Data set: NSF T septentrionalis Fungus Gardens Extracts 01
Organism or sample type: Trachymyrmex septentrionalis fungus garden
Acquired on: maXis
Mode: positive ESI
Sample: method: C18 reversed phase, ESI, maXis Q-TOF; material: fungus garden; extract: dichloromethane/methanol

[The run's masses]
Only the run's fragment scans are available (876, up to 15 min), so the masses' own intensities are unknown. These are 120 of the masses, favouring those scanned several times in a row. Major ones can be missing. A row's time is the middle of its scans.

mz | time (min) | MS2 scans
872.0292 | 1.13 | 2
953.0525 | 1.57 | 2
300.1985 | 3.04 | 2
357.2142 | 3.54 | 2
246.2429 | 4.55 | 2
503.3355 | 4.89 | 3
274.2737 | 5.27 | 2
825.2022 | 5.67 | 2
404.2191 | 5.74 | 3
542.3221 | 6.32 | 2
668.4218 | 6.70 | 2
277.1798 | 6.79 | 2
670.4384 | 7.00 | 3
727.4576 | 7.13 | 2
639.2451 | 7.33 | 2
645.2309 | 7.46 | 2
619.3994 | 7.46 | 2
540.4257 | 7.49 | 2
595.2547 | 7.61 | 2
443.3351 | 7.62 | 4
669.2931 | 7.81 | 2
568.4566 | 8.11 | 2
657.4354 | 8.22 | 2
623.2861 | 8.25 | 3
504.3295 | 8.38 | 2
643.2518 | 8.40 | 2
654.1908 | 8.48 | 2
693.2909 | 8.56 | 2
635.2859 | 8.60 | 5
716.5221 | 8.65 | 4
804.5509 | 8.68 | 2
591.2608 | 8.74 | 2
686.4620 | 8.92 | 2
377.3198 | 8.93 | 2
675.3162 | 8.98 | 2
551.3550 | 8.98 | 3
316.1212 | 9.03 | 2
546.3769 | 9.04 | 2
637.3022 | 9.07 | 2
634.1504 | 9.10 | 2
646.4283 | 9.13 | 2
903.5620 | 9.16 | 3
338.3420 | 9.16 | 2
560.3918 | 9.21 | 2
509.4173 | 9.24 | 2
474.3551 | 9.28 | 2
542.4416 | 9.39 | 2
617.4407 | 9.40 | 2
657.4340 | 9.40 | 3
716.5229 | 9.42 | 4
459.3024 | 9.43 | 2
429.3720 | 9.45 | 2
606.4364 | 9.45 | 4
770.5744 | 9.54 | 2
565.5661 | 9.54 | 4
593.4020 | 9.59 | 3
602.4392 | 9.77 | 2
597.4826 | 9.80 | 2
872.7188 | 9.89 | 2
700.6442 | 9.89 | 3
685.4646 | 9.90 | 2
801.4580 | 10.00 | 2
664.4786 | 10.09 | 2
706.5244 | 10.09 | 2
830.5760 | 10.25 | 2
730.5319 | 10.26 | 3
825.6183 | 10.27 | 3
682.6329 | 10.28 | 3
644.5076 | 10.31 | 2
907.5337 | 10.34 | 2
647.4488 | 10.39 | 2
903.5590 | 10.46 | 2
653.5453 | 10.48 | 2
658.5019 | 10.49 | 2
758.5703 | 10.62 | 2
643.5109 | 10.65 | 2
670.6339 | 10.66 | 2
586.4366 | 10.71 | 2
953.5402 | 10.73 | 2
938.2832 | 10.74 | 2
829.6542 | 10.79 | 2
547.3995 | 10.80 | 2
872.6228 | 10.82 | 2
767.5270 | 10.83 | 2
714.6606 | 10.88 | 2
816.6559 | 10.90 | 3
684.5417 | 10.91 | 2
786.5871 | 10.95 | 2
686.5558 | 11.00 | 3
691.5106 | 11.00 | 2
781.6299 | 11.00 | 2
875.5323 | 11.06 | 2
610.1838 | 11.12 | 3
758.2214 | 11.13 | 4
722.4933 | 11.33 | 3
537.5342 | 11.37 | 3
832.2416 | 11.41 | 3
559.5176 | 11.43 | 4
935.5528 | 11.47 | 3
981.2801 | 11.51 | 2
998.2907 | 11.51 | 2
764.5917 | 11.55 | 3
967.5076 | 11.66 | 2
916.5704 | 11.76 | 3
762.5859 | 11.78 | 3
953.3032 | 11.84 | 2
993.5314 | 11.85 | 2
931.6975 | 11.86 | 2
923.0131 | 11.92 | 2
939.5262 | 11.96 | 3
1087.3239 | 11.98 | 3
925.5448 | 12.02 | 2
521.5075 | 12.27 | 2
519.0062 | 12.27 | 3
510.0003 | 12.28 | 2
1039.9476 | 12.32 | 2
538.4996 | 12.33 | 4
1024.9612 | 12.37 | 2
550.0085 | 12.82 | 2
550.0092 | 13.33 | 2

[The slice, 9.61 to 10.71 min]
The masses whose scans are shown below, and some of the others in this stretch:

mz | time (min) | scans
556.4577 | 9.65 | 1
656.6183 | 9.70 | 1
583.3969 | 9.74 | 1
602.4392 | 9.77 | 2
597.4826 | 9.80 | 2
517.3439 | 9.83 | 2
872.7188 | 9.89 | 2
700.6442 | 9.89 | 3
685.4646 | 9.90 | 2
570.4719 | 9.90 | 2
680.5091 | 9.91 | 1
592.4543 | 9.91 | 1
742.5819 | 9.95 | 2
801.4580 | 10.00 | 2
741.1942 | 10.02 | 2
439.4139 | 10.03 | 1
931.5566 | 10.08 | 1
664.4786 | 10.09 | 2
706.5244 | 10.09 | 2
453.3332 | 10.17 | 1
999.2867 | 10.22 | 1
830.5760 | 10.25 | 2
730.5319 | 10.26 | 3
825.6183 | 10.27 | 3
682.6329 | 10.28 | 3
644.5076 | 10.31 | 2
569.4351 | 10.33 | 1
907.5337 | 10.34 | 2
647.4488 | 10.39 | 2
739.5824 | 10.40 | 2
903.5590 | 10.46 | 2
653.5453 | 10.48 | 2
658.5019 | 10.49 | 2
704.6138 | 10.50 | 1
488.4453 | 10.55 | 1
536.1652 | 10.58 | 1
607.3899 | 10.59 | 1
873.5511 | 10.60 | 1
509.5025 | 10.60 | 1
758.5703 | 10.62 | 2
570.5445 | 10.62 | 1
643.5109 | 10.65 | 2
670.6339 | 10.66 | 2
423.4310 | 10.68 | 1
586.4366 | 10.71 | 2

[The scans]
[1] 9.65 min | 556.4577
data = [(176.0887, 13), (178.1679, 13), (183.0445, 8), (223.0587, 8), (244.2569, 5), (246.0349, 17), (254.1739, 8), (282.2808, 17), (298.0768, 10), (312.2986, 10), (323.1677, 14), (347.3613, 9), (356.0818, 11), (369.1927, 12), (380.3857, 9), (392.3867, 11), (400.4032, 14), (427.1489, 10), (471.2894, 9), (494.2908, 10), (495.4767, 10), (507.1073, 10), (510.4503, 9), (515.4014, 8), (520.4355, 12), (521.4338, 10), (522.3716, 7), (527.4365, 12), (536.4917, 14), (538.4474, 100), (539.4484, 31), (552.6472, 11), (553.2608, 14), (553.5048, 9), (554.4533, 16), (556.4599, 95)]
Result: Best ion formula, uncertain: C32H62NO6+.

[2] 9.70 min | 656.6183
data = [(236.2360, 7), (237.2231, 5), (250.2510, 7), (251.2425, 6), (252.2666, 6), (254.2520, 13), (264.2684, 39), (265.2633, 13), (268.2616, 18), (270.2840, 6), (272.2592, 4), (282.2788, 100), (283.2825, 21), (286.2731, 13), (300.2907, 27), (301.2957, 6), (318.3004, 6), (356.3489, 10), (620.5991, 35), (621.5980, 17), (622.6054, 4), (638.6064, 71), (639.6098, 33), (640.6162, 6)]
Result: C40H82NO5+; most likely C40H81NO5 as [M+H]+. No structure assigned. Confidence 0.93. Likely class: Sphingolipids.

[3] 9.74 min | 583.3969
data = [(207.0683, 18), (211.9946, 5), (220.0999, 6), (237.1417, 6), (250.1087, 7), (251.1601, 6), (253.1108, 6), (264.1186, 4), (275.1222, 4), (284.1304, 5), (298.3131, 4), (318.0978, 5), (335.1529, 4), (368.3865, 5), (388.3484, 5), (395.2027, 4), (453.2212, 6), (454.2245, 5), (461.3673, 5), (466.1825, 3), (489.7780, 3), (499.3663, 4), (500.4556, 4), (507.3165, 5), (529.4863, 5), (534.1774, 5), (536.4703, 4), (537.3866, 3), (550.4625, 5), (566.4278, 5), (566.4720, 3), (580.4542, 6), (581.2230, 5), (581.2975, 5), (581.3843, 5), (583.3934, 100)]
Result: Best ion formula, uncertain: C34H56NaO6+. This ion alone may not settle the call.

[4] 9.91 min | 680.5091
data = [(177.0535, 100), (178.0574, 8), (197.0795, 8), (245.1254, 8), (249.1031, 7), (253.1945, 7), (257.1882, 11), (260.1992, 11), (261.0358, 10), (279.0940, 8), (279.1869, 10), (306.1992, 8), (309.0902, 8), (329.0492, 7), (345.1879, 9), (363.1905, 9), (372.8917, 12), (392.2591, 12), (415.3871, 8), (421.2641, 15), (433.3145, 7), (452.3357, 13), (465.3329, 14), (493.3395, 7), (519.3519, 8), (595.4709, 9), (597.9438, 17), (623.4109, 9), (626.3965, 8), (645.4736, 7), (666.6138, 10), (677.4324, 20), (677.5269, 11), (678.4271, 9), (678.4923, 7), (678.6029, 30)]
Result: Best ion formula, uncertain: C39H70NO8+. This ion alone may not settle the call.

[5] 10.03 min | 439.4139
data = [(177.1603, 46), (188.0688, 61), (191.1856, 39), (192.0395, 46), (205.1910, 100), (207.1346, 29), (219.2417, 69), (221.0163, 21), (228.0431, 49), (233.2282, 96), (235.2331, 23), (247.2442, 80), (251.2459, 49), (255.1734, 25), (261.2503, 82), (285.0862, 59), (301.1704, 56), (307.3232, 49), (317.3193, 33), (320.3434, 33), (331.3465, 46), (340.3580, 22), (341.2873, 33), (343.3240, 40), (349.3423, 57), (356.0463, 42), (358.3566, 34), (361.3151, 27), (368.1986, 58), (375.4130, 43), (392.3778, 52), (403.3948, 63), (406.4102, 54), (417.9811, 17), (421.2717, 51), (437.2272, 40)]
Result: Best ion formula, uncertain: C28H55O3+. Much of the strong signal is not assigned to this ion.

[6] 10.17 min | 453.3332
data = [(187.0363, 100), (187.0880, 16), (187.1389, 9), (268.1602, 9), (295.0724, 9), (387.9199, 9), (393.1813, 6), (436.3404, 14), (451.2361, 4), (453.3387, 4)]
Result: Ion formula C28H46NaO3+; adduct and structure open. This ion alone may not settle the call. Confidence 0.91.

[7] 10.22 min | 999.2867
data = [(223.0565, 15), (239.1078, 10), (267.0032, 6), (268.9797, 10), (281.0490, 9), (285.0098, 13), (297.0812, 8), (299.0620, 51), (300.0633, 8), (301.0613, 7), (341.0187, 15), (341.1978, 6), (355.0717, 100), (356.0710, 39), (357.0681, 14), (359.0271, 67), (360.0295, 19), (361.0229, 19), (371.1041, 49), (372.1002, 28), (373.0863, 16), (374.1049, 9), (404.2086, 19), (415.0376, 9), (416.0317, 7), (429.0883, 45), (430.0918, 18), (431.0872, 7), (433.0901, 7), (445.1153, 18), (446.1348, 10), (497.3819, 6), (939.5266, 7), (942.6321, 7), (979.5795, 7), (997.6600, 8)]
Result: Reads as siloxane background ion. Confidence 0.95.

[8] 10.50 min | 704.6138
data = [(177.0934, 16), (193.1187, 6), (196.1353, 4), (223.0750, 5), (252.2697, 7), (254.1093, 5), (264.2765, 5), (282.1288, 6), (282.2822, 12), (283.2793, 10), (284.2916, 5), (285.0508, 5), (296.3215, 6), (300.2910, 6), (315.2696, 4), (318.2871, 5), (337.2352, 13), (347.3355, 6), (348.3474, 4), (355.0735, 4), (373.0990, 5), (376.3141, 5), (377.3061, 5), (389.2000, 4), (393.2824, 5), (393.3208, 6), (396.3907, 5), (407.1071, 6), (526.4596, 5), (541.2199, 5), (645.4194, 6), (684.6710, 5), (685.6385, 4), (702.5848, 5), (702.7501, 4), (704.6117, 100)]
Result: Best ion formula, uncertain: C42H83NNaO5+. This ion alone may not settle the call.

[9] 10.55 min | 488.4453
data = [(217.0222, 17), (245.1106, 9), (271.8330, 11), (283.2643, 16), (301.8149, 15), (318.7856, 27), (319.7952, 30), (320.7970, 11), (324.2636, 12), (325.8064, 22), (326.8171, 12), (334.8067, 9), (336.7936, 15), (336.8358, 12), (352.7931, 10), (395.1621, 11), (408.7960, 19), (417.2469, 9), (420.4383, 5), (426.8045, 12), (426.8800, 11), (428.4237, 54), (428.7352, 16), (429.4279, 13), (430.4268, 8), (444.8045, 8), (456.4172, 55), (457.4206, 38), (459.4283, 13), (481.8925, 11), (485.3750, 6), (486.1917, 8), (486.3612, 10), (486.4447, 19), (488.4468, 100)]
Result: Best ion formula, uncertain: C32H58NO2+. Much of the strong signal is not assigned to this ion.

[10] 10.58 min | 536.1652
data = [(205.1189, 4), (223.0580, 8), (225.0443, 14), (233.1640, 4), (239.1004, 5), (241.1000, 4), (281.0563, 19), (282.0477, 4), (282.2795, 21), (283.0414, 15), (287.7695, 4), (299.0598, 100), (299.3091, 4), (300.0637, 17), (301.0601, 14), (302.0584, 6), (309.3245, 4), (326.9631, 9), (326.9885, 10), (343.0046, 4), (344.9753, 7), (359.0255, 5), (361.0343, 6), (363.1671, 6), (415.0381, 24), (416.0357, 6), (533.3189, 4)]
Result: Reads as siloxane background ion. A better scan would help confirm this. Confidence 0.93.

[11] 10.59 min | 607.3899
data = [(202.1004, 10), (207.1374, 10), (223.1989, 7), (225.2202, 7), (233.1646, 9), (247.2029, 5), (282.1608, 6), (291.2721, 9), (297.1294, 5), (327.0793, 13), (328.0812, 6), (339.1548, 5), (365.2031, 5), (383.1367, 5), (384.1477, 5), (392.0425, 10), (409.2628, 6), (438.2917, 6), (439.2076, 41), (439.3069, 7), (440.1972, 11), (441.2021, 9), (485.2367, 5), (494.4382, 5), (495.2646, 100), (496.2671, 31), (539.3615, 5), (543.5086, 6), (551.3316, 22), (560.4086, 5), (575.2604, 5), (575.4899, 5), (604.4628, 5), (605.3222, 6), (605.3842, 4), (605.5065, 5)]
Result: Best ion formula, uncertain: C38H56O4P+.

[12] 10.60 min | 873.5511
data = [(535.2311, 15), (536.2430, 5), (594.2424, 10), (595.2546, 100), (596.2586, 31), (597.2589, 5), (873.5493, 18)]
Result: Best ion formula, uncertain: C54H73N4O6+. A better scan would help confirm this. Confidence 0.74.
Possible structures for C54H72N4O6 [M+H]+ (probability):
- CCC1=C(C)c2cc3[nH]c(cc4nc(c5c6[nH]c(cc1n2)c(C)c6C(=O)C5C(=O)OC)C(CCC(=O)OCC=C(C)CCCC(C)CCCC(C)CCCC(C)C)C4C)c(C)c3C=O, p=12%
- not listed, p=88%

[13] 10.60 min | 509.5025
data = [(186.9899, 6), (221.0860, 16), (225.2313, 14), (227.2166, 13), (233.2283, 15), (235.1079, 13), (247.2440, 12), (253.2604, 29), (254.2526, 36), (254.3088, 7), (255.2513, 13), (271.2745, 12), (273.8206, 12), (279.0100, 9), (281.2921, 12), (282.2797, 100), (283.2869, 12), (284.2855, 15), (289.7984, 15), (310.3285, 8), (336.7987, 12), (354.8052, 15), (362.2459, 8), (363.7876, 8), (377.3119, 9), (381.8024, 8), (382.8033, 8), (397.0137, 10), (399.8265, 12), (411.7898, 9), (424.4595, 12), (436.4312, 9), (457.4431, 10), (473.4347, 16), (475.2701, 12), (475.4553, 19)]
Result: Ion formula C32H65N2O2+; adduct and structure open. A better scan would help confirm this. Much of the strong signal is not assigned to this ion.

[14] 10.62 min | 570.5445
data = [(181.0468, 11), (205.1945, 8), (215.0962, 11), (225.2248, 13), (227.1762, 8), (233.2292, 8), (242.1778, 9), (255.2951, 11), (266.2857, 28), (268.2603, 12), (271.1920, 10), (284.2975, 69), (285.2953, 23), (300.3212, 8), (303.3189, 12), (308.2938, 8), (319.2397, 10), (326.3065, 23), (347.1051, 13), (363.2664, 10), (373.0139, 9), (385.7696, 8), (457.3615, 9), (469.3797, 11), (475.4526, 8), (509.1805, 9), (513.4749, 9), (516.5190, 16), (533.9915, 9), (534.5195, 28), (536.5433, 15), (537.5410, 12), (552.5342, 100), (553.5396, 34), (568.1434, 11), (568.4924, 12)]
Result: C35H72NO4+; most likely C35H71NO4 as [M+H]+. No structure assigned.

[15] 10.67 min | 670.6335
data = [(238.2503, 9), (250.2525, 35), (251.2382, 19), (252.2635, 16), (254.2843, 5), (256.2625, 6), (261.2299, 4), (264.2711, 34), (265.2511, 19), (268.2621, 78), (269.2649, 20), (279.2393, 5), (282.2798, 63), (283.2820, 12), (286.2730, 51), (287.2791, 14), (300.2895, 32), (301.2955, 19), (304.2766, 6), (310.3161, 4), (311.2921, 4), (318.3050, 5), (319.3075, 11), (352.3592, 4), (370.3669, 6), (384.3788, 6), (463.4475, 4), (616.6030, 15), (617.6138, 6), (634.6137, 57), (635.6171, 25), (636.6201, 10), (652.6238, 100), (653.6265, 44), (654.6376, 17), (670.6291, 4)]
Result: Fragment formulas: 652.6238 C41H82NO4+, 268.2621 C17H34NO+. C41H84NO5+; most likely C41H83NO5 as [M+H]+. No structure assigned. Confidence 0.94.

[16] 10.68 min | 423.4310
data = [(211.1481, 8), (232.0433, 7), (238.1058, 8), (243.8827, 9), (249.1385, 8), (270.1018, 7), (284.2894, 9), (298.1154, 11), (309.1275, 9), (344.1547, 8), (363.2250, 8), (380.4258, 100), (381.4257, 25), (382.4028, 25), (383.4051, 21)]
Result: Best ion formula, uncertain: C27H55N2O+. Confidence 0.59.

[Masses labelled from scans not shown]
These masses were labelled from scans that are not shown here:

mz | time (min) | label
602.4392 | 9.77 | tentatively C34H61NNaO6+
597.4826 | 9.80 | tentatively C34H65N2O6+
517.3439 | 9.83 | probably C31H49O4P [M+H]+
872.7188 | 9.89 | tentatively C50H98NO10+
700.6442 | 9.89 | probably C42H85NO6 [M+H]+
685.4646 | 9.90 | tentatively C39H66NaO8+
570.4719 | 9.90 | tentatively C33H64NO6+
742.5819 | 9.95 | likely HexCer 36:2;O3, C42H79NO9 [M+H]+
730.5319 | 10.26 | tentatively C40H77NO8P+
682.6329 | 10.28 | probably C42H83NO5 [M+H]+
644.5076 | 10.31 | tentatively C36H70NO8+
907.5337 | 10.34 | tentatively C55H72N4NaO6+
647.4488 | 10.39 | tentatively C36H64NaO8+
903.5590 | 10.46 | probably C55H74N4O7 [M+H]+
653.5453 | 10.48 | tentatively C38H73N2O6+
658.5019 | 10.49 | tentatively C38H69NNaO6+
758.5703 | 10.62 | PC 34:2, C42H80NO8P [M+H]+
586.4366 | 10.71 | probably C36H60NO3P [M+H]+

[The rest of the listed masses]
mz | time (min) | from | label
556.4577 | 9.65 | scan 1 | tentatively C32H62NO6+
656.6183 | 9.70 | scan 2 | probably C40H81NO5 [M+H]+
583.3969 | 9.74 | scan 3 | tentatively C34H56NaO6+
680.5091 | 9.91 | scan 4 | tentatively C39H70NO8+
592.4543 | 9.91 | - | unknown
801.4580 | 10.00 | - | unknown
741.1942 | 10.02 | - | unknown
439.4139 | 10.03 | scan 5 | tentatively C28H55O3+ (the spectrum may be mixed)
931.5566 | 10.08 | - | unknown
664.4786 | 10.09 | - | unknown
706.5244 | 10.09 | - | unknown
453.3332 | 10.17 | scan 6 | probably C28H46NaO3+
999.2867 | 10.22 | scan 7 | probably a siloxane background ion
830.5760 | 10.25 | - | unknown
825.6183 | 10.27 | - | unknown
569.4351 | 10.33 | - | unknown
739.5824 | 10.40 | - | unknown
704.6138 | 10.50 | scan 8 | tentatively C42H83NNaO5+
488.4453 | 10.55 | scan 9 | tentatively C32H58NO2+ (the spectrum may be mixed)
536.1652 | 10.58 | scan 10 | probably a siloxane background ion
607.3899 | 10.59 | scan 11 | tentatively C38H56O4P+
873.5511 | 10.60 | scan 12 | tentatively C54H73N4O6+
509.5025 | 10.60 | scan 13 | probably C32H65N2O2+ (the spectrum may be mixed)
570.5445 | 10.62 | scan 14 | probably C35H71NO4 [M+H]+
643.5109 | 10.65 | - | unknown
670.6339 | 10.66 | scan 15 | probably C41H83NO5 [M+H]+
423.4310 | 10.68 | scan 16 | tentatively C27H55N2O+